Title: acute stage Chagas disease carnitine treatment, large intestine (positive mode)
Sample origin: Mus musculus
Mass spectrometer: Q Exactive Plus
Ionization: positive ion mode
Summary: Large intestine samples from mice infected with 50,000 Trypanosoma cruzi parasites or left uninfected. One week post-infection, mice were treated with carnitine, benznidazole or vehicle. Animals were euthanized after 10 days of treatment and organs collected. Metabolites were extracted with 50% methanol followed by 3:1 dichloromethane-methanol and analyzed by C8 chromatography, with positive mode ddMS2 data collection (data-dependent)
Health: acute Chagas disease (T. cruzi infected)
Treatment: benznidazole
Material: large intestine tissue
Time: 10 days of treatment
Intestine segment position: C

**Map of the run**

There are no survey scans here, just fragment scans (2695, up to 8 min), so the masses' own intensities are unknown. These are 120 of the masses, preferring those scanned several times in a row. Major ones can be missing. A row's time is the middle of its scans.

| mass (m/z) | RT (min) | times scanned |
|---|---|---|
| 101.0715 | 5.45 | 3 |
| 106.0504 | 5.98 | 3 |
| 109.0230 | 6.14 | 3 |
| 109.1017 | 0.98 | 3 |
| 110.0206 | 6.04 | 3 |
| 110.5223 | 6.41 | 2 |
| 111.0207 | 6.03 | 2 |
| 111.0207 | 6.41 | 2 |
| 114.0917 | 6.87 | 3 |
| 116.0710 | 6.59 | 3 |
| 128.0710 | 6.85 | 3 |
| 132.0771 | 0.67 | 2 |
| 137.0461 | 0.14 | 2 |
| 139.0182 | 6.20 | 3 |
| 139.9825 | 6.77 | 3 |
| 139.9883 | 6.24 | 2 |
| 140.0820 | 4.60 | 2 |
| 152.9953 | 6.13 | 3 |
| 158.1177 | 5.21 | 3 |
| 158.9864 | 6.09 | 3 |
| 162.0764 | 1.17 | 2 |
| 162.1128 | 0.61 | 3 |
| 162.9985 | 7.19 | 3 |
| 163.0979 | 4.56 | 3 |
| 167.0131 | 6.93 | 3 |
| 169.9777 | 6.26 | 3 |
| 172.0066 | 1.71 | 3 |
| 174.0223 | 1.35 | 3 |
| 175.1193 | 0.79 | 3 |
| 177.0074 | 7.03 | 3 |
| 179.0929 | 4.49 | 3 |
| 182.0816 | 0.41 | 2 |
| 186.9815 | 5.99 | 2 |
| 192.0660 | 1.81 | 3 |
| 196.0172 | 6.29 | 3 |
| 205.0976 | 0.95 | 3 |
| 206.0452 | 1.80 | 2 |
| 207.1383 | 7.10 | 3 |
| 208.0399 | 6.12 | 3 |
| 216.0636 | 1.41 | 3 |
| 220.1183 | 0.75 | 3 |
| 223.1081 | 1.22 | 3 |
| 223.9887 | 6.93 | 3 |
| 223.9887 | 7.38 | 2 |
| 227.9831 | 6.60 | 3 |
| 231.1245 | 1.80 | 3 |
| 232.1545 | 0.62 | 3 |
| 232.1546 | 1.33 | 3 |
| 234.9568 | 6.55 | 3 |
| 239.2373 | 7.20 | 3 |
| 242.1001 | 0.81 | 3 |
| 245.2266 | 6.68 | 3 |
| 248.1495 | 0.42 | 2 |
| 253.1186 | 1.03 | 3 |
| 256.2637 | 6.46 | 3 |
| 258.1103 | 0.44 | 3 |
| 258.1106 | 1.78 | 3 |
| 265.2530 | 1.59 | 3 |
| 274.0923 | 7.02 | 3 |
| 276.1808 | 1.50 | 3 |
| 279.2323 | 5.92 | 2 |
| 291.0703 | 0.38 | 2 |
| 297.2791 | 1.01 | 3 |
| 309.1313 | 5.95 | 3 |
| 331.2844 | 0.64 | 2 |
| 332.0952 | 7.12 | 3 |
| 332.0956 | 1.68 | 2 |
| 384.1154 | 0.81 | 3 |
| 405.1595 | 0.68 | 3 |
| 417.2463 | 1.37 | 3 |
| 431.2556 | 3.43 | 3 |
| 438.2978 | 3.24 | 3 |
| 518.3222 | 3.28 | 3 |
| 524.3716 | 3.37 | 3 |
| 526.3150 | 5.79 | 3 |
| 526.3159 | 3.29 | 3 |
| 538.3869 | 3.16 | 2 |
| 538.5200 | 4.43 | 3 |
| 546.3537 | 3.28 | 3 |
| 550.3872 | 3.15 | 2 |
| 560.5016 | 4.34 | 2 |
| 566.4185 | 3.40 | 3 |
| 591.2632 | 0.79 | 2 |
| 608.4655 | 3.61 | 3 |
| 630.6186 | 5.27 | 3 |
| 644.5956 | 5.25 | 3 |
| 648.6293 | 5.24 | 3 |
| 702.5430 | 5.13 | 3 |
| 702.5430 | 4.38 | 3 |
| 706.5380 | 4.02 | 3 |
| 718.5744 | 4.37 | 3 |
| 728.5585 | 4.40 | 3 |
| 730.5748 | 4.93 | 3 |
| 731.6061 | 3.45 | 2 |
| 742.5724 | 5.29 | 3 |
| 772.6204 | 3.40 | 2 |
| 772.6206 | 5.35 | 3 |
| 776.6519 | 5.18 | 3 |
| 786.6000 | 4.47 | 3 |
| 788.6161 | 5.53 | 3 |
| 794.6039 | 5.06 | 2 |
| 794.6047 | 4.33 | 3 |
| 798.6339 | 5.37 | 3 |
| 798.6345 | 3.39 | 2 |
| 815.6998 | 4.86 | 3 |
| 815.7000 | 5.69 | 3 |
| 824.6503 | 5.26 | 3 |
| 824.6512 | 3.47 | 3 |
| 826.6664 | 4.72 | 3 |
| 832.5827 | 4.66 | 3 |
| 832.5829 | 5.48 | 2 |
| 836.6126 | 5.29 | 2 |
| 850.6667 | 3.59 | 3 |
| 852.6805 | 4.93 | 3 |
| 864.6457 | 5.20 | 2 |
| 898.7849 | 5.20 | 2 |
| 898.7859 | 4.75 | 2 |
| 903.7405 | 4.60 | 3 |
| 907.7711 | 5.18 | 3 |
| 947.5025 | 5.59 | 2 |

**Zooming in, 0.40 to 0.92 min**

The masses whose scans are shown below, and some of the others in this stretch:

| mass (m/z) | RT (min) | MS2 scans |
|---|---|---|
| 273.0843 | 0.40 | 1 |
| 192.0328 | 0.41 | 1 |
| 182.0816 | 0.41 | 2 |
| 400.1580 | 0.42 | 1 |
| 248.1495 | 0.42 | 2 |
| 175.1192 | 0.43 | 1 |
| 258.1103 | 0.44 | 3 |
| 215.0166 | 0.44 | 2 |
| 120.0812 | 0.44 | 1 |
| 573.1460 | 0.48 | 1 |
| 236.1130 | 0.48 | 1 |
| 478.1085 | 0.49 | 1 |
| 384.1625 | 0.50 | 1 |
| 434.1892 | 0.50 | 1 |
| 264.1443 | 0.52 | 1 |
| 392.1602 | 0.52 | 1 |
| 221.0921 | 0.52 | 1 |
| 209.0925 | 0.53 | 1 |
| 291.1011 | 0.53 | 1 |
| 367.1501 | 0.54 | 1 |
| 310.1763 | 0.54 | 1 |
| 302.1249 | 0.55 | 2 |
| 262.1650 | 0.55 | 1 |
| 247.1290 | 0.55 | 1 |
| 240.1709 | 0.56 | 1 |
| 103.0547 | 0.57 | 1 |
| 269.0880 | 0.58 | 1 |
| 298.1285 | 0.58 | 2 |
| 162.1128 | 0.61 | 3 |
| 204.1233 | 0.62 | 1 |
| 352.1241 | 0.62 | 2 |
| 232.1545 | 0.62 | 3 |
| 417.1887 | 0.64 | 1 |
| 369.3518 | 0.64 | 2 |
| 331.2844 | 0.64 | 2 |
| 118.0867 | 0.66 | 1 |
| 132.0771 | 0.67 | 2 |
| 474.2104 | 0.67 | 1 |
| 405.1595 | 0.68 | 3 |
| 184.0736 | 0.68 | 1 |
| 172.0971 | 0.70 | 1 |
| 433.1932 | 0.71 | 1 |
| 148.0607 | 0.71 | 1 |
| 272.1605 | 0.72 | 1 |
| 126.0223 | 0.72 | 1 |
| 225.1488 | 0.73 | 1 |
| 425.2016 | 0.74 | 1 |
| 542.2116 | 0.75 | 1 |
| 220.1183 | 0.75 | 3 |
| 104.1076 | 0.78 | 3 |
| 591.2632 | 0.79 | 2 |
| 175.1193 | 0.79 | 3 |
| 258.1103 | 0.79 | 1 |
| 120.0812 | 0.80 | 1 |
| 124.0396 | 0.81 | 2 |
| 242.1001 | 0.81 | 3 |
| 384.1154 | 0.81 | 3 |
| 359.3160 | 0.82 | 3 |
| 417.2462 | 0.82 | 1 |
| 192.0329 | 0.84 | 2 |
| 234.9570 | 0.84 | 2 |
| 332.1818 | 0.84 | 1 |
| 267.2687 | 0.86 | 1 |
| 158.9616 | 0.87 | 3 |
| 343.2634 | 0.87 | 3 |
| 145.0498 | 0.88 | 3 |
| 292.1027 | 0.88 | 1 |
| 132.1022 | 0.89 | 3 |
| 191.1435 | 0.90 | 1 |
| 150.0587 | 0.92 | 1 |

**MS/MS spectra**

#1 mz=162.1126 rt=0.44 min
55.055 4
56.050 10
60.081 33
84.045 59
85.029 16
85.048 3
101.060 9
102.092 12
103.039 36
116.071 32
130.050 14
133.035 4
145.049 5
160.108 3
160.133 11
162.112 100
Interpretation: Ion formula C7H16NO3+; adduct and structure open. Class: Organonitrogen compounds.
Fragment ions: 55.055: C4H7+; 56.050: C3H6N+; 60.081: C3H10N+; 84.045: C4H6NO+; 85.029: C4H5O2+; 101.060: C5H9O2+ (C2H7NO lost); 102.092: C5H12NO+ (C2H4O2 lost); 103.039: C4H7O3+ (C3H9N lost); 116.071: C5H10NO2+ (C2H6O lost); 162.112: C7H16NO3+ (precursor)

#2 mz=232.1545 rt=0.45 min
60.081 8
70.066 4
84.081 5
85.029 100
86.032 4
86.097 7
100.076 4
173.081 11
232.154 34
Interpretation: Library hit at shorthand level: CAR 4:0 | C11H21NO4 | [M+H]+. (acylcarnitine).
Fragment ions: 60.081: C3H10N+; 85.029: C4H5O2+; 173.081: C8H13O4+ (C3H9N lost); 232.154: C11H22NO4+ (precursor)

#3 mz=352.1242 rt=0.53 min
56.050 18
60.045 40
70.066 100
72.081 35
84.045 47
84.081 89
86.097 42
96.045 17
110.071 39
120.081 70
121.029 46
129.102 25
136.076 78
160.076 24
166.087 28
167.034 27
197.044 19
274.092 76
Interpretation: Ion formula C13H22NO10+; adduct and structure open.
Fragment ions: 56.050: C3H6N+; 60.045: C2H6NO+; 70.066: C4H8N+; 72.081: C4H10N+; 84.045: C4H6NO+; 84.081: C5H10N+; 86.097: C5H12N+; 96.045: C5H6NO+; 120.081: C8H10N+; 121.029: C7H5O2+; 136.076: C8H10NO+; 160.076: C10H10NO+; 166.087: C9H12NO2+; 167.034: C8H7O4+; 274.092: C11H16NO7+ (C2H6O3 lost)

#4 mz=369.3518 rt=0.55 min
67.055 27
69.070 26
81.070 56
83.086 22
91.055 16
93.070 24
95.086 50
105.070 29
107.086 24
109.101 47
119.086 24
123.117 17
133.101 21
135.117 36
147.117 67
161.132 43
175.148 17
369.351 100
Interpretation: Formula only (level 4): ion C27H45+; adduct uncertain.
Fragment ions: 67.055: C5H7+; 69.070: C5H9+; 81.070: C6H9+; 83.086: C6H11+; 91.055: C7H7+; 93.070: C7H9+; 95.086: C7H11+; 105.070: C8H9+; 107.086: C8H11+; 109.101: C8H13+; 119.086: C9H11+; 123.117: C9H15+; 133.101: C10H13+; 135.117: C10H15+; 147.117: C11H15+; 161.132: C12H17+; 175.148: C13H19+; 369.351: C27H45+ (precursor)

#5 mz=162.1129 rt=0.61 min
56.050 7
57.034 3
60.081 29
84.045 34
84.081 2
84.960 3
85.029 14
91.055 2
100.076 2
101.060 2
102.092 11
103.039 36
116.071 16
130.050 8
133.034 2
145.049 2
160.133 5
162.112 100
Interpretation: Ion formula C7H16NO3+; adduct and structure open.
Fragment ions: 56.050: C3H6N+; 57.034: C3H5O+; 60.081: C3H10N+; 84.045: C4H6NO+; 84.081: C5H10N+ (C2H6O3 lost); 85.029: C4H5O2+; 91.055: C7H7+; 100.076: C5H10NO+ (C2H6O2 lost); 101.060: C5H9O2+ (C2H7NO lost); 102.092: C5H12NO+ (C2H4O2 lost); 103.039: C4H7O3+ (C3H9N lost); 116.071: C5H10NO2+ (C2H6O lost); 162.112: C7H16NO3+ (precursor)

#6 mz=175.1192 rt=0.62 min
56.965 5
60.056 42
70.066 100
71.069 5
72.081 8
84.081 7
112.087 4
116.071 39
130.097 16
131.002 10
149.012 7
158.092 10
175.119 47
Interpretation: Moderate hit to Arginine, OC(=O)C(N)CCCNC(=N)N; C6H14N4O2 as [M+H]+. The formula is firmer than the structure. Compound class: Carboxylic acids and derivatives.
Fragment ions: 70.066: C4H8N+; 72.081: C4H10N+; 112.087: C5H10N3+ (CH5NO2 lost); 116.071: C5H10NO2+ (CH5N3 lost); 130.097: C5H12N3O+ (CH3NO lost); 158.092: C6H12N3O2+ (NH3 lost); 175.119: C6H15N4O2+ (precursor)

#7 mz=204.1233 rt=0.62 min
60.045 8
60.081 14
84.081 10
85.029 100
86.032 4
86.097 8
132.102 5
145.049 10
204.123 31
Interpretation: Ion formula C9H18NO4+; adduct and structure open.
Fragment ions: 60.045: C2H6NO+; 60.081: C3H10N+; 84.081: C5H10N+; 85.029: C4H5O2+; 86.097: C5H12N+; 132.102: C6H14NO2+ (C3H4O2 lost); 145.049: C6H9O4+ (C3H9N lost); 204.123: C9H18NO4+ (precursor)

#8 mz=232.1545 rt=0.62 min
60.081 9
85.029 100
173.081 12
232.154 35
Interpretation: Lipid CAR 4:0 (C11H21NO4, [M+H]+), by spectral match. Branching and the place of the chain on the backbone are not determined. (acylcarnitine).
Fragment ions: 60.081: C3H10N+; 85.029: C4H5O2+; 173.081: C8H13O4+ (C3H9N lost); 232.154: C11H22NO4+ (precursor)

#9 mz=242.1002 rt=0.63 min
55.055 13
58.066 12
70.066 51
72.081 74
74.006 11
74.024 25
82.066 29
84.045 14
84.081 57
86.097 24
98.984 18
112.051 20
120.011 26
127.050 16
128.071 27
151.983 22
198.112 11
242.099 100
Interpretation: Tentative composition C9H17NNaO5+.
Candidates for C9H17NO5 [M+Na]+, with the chance of each: pantothenic acid, CC(C)(CO)C(O)C(=O)NCCC(=O)O 0.12; none of these 0.88
Fragment ions: 55.055: C4H7+; 58.066: C3H8N+; 70.066: C4H8N+; 72.081: C4H10N+; 74.024: C2H4NO2+; 82.066: C5H8N+; 84.045: C4H6NO+; 84.081: C5H10N+; 86.097: C5H12N+; 128.071: C6H10NO2+; 242.099: C9H17NNaO5+ (precursor)

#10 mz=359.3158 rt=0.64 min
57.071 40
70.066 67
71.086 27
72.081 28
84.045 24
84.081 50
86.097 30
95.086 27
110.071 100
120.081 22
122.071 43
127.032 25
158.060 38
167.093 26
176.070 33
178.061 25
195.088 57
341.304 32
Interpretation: By mass alone: 122.071 C6H8N3+, 120.081 C8H10N+, 110.071 C5H8N3+, 95.086 C7H11+, 86.097 C5H12N+, 84.081 C5H10N+, 84.045 C4H6NO+, 72.081 C4H10N+, 71.086 C5H11+, 70.066 C4H8N+, 57.071 C4H9+. Often a marker: 120.081 (phenylalanine immonium), 110.071 (histidine immonium), 86.097 (leucine or isoleucine immonium); isomers are possible.

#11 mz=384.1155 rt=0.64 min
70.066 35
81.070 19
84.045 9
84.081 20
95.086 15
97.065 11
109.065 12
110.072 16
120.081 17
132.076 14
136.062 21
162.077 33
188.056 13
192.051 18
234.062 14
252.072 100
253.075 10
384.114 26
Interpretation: [M+H]+ of C14H17N5O8, probably S-N6-succinyladenosine, O=C(O)CC(Nc1ncnc2c1ncn2C1OC(CO)C(O)C1O)C(=O)O.
Candidates for C14H17N5O8 [M+H]+, with the chance of each: S-N6-succinyladenosine, O=C(O)CC(Nc1ncnc2c1ncn2C1OC(CO)C(O)C1O)C(=O)O 0.87; none of these 0.13
Fragment ions: 70.066: C4H8N+; 81.070: C6H9+; 84.045: C4H6NO+; 84.081: C5H10N+; 95.086: C7H11+; 97.065: C6H9O+; 109.065: C7H9O+; 110.072: C5H8N3+; 120.081: C8H10N+; 132.076: C4H10N3O2+; 384.114: C14H18N5O8+ (precursor)

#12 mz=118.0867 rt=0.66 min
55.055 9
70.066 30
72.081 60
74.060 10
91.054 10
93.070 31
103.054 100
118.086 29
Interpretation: Ion formula C5H12NO2+; adduct and structure open. Some main peaks are unassigned, so the spectrum may be mixed.

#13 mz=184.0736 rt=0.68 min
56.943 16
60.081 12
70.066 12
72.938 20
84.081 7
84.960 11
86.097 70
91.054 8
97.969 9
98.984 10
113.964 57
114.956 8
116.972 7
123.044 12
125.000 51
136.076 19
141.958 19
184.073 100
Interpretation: Ion formula C5H15NO4P+; adduct and structure open.
Fragment ions: 60.081: C3H10N+; 70.066: C4H8N+; 84.081: C5H10N+; 86.097: C5H12N+ (H3PO4 lost); 98.984: H4O4P+ (C5H11N lost); 125.000: C2H6O4P+ (C3H9N lost); 184.073: C5H15NO4P+ (precursor)

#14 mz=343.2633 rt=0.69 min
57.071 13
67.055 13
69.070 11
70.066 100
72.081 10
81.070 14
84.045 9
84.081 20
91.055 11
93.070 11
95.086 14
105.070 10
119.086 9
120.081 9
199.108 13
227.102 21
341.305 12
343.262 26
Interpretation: By mass alone: 120.081 C8H10N+, 119.086 C9H11+, 105.070 C8H9+, 95.086 C7H11+, 93.070 C7H9+, 91.055 C7H7+, 84.081 C5H10N+, 84.045 C4H6NO+, 81.070 C6H9+, 72.081 C4H10N+, 70.066 C4H8N+, 69.070 C5H9+, 67.055 C5H7+, 57.071 C4H9+. Often a marker: 84.081 (lysine or pipecolate immonium), 70.066 (proline immonium); isomers are possible.

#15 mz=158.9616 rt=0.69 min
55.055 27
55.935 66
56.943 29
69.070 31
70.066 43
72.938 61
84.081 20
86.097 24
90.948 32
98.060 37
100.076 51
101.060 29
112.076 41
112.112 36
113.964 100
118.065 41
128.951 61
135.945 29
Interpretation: Reads as salt cluster ion.

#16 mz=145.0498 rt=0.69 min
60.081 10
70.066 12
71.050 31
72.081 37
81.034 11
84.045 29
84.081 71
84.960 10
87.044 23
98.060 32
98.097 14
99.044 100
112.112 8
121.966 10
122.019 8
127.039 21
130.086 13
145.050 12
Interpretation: Neutral losses: H2O to 127.039, CH2O2 to 99.044, CH2O2 + H2O to 81.034, C2H2O3 to 71.050. By mass alone: 99.044 C5H7O2+, 87.044 C4H7O2+, 84.045 C4H6NO+, 81.034 C5H5O+, 71.050 C4H7O+. Often a marker: 84.045 (glutamate or glutamine fragment); isomers are possible.

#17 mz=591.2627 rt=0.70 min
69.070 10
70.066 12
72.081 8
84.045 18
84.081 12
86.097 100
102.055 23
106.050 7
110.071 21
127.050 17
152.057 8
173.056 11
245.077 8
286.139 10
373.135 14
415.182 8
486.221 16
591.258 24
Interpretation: By mass alone: 173.056 C6H9N2O4+, 127.050 C5H7N2O2+, 110.071 C5H8N3+, 106.050 C3H8NO3+, 102.055 C4H8NO2+, 86.097 C5H12N+, 84.081 C5H10N+, 84.045 C4H6NO+, 72.081 C4H10N+, 70.066 C4H8N+, 69.070 C5H9+. Often a marker: 110.071 (histidine immonium), 86.097 (leucine or isoleucine immonium), 84.045 (glutamate or glutamine fragment); isomers are possible.

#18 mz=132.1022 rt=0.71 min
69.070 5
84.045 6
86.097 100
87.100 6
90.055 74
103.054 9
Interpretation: Ion formula C6H14NO2+; adduct and structure open. Class: Carboxylic acids and derivatives. May be an in-source fragment.
Fragment ions: 69.070: C5H9+ (CH5NO2 lost); 84.045: C4H6NO+; 86.097: C5H12N+ (CH2O2 lost); 90.055: C3H8NO2+ (C3H6 lost)

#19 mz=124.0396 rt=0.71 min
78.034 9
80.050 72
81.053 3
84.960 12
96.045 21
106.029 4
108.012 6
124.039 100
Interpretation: Tentatively nicotinic acid, O=C(O)c1cccnc1 or a related isomer (C6H5NO2, [M+H]+). Class: Pyridines and derivatives.
Candidates for C6H5NO2 [M+H]+, with the chance of each: nicotinic acid, O=C(O)c1cccnc1 0.44; none of these 0.56
Fragment ions: 78.034: C5H4N+ (CH2O2 lost); 80.050: C5H6N+ (CO2 lost); 96.045: C5H6NO+ (CO lost); 106.029: C6H4NO+ (H2O lost); 124.039: C6H6NO2+ (precursor)

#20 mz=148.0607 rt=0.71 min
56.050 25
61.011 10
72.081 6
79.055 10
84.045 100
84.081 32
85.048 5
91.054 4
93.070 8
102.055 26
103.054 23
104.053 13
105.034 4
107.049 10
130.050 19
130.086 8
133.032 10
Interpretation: Best structure, with high confidence: glutamic acid, NC(CCC(=O)O)C(=O)O (C5H9NO4, [M+H]+). Class: Carboxylic acids and derivatives.
Candidates for C5H9NO4 [M+H]+, with the chance of each: glutamic acid, NC(CCC(=O)O)C(=O)O 0.96; none of these 0.04
Fragment ions: 56.050: C3H6N+ (C2H4O4 lost); 84.045: C4H6NO+ (CH2O2 + H2O lost); 102.055: C4H8NO2+ (CH2O2 lost); 130.050: C5H8NO3+ (H2O lost)

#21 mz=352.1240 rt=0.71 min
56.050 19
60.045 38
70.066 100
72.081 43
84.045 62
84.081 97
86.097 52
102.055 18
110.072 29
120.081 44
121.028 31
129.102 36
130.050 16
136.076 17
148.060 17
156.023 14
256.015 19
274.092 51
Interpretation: Tentative composition C13H22NO10+.
Fragment ions: 56.050: C3H6N+; 60.045: C2H6NO+; 70.066: C4H8N+; 72.081: C4H10N+; 84.045: C4H6NO+; 84.081: C5H10N+; 86.097: C5H12N+; 102.055: C4H8NO2+; 120.081: C8H10N+; 121.028: C7H5O2+; 130.050: C5H8NO3+; 136.076: C8H10NO+; 148.060: C5H10NO4+; 274.092: C11H16NO7+ (C2H6O3 lost)

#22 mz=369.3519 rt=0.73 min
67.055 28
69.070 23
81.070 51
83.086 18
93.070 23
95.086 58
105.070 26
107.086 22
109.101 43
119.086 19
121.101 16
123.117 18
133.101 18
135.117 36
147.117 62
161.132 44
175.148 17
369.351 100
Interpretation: Ion formula C27H45+; adduct and structure open. Class: Steroids and steroid derivatives.
Fragment ions: 67.055: C5H7+; 69.070: C5H9+; 81.070: C6H9+; 83.086: C6H11+; 93.070: C7H9+; 95.086: C7H11+; 105.070: C8H9+; 107.086: C8H11+; 109.101: C8H13+; 119.086: C9H11+; 121.101: C9H13+; 123.117: C9H15+; 133.101: C10H13+; 135.117: C10H15+; 147.117: C11H15+; 161.132: C12H17+; 175.148: C13H19+; 369.351: C27H45+ (precursor)

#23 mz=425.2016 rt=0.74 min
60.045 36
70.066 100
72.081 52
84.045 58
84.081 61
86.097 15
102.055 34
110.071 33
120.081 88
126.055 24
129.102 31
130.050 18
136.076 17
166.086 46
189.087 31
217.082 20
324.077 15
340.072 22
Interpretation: By mass alone: 130.050 C5H8NO3+, 120.081 C8H10N+, 110.071 C5H8N3+, 102.055 C4H8NO2+, 86.097 C5H12N+, 84.081 C5H10N+, 84.045 C4H6NO+, 72.081 C4H10N+, 70.066 C4H8N+, 60.045 C2H6NO+. Often a marker: 120.081 (phenylalanine immonium), 110.071 (histidine immonium), 86.097 (leucine or isoleucine immonium); isomers are possible.

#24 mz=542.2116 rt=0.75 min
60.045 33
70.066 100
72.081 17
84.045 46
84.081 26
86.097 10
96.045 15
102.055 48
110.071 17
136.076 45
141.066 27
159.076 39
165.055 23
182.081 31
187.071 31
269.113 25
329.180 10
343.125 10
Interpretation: By mass alone: 159.076 C6H11N2O3+, 141.066 C6H9N2O2+, 110.071 C5H8N3+, 102.055 C4H8NO2+, 96.045 C5H6NO+, 86.097 C5H12N+, 84.081 C5H10N+, 84.045 C4H6NO+, 72.081 C4H10N+, 70.066 C4H8N+, 60.045 C2H6NO+. Often a marker: 110.071 (histidine immonium), 84.081 (lysine or pipecolate immonium), 84.045 (glutamate or glutamine fragment); isomers are possible.

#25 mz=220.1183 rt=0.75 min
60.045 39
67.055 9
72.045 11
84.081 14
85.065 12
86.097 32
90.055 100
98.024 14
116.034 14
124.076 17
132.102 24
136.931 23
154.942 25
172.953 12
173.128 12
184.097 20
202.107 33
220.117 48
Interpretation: [M+H]+ of C9H17NO5. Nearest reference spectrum pantothenic acid, CC(C)(CO)C(O)C(=O)NCCC(=O)O; the fit is partial, so an isomer is as likely. (Organooxygen compounds).
Fragment ions: 67.055: C5H7+; 72.045: C3H6NO+; 85.065: C5H9O+; 86.097: C5H12N+; 90.055: C3H8NO2+; 98.024: C4H4NO2+; 116.034: C4H6NO3+; 124.076: C7H10NO+; 184.097: C9H14NO3+ (2 H2O lost); 202.107: C9H16NO4+ (H2O lost); 220.117: C9H18NO5+ (precursor)

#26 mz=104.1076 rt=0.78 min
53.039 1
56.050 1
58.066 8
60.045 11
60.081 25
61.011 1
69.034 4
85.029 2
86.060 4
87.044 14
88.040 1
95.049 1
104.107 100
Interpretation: Ion formula C5H14NO+; adduct and structure open. Class: Organonitrogen compounds. May be an in-source fragment.
Fragment ions: 53.039: C4H5+; 56.050: C3H6N+; 58.066: C3H8N+ (C2H6O lost); 60.045: C2H6NO+ (C3H8 lost); 60.081: C3H10N+ (C2H4O lost); 104.107: C5H14NO+ (precursor)

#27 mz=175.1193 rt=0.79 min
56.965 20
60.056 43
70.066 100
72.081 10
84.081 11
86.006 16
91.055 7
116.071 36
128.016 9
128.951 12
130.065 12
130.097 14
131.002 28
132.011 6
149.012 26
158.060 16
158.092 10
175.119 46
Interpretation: Ion formula C6H15N4O2+; adduct and structure open. Class: Carboxylic acids and derivatives. May be an in-source fragment.
Fragment ions: 70.066: C4H8N+; 72.081: C4H10N+; 84.081: C5H10N+ (CH5N3O2 lost); 116.071: C5H10NO2+ (CH5N3 lost); 130.097: C5H12N3O+ (CH3NO lost); 158.092: C6H12N3O2+ (NH3 lost); 175.119: C6H15N4O2+ (precursor)

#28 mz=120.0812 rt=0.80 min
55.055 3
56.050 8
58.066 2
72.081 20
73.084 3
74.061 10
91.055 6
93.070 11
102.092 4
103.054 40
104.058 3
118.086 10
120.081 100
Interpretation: Ion formula C8H10N+; adduct and structure open. May be an in-source fragment.
Fragment ions: 55.055: C4H7+ (C4H3N lost); 56.050: C3H6N+ (C5H4 lost); 91.055: C7H7+ (CH3N lost); 93.070: C7H9+ (HCN lost); 103.054: C8H7+ (NH3 lost); 120.081: C8H10N+ (precursor)

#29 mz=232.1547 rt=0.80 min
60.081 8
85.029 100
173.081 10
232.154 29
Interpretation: Lipid CAR 4:0 (C11H21NO4, [M+H]+), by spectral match. Class: acylcarnitine.
Fragment ions: 60.081: C3H10N+; 85.029: C4H5O2+; 173.081: C8H13O4+ (C3H9N lost); 232.154: C11H22NO4+ (precursor)

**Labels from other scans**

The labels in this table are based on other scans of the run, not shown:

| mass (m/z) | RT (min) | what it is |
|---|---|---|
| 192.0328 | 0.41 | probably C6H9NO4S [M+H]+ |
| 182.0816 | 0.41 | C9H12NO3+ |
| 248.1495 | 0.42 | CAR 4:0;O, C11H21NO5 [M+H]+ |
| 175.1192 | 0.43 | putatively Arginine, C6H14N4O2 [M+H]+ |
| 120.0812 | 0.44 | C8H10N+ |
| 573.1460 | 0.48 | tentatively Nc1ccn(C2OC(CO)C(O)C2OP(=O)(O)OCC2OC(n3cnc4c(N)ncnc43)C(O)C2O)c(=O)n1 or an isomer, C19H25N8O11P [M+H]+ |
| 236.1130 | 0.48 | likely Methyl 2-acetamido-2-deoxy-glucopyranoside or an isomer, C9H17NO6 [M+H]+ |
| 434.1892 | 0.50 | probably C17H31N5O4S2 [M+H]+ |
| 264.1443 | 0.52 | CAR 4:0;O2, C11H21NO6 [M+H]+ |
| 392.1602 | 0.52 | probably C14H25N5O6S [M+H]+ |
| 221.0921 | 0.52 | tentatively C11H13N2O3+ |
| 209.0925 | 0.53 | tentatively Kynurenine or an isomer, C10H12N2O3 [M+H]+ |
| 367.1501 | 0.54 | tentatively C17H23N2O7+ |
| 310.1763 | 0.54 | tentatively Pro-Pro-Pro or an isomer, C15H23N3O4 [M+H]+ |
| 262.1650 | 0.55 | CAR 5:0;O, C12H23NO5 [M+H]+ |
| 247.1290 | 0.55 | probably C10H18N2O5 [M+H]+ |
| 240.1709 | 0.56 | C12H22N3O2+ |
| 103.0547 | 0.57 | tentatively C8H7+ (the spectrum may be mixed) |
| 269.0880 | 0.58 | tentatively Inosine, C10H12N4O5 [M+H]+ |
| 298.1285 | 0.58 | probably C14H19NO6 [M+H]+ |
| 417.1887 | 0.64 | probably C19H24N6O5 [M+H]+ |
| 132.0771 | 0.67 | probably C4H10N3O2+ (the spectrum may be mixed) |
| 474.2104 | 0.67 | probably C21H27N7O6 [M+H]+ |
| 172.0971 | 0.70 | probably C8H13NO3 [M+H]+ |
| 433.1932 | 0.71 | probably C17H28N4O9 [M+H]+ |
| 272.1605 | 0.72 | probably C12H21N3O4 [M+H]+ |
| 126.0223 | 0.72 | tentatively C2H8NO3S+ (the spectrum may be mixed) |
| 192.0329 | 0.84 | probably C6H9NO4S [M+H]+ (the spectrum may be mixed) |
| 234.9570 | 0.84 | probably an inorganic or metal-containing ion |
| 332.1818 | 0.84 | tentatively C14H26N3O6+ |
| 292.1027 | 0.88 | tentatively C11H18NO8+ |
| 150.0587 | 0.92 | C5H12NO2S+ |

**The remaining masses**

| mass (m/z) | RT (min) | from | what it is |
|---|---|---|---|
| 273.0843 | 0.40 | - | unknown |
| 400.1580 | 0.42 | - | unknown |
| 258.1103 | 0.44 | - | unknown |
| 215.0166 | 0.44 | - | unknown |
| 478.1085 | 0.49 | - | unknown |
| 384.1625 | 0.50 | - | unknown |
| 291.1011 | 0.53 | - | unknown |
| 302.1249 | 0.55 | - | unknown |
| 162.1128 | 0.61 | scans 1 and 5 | C7H16NO3+ |
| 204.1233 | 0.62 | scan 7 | C9H18NO4+ |
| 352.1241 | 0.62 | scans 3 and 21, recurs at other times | C13H22NO10+ (perhaps background, or a peak's tail) |
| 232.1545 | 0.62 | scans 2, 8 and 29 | putatively CAR 4:0, C11H21NO4 [M+H]+ |
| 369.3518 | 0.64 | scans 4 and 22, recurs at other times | C27H45+ (perhaps background, or a peak's tail) |
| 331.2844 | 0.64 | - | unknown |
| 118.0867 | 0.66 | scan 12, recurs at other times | probably C5H12NO2+ (the spectrum may be mixed) (perhaps background, or a peak's tail) |
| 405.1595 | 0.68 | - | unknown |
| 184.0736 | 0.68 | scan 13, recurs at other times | C5H15NO4P+ (perhaps background, or a peak's tail) |
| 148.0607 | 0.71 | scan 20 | glutamic acid, C5H9NO4 [M+H]+ |
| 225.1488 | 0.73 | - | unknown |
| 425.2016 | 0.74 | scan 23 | unknown |
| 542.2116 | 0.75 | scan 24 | unknown |
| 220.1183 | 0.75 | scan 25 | tentatively pantothenic acid or an isomer, C9H17NO5 [M+H]+ |
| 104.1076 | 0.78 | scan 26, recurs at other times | C5H14NO+ (perhaps background, or a peak's tail) |
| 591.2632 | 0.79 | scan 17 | unknown |
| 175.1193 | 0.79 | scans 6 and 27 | tentatively Arginine or an isomer, C6H14N4O2 [M+H]+ |
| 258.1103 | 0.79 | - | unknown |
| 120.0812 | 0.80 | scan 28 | C8H10N+ |
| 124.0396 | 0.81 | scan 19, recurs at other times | tentatively nicotinic acid or an isomer, C6H5NO2 [M+H]+ (perhaps background, or a peak's tail) |
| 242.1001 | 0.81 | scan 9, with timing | probably [M+Na]+ of the molecule that gives 220.1183 (tentatively pantothenic acid or an isomer) |
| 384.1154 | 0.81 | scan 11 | likely S-N6-succinyladenosine, C14H17N5O8 [M+H]+ |
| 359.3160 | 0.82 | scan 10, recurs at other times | unknown (perhaps background, or a peak's tail) |
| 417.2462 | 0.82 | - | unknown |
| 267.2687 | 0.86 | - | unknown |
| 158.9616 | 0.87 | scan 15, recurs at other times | probably a salt cluster ion (perhaps background, or a peak's tail) |
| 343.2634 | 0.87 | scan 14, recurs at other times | unknown (perhaps background, or a peak's tail) |
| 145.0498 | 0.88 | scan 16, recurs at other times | unknown (perhaps background, or a peak's tail) |
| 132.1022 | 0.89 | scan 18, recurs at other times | C6H14NO2+ (perhaps background, or a peak's tail) |
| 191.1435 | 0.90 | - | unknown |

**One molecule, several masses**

- At 0.75 min, 2 masses probably come from one molecule, tentatively pantothenic acid or an isomer (C9H17NO5): 220.1183 [M+H]+ and 242.1001 [M+Na]+.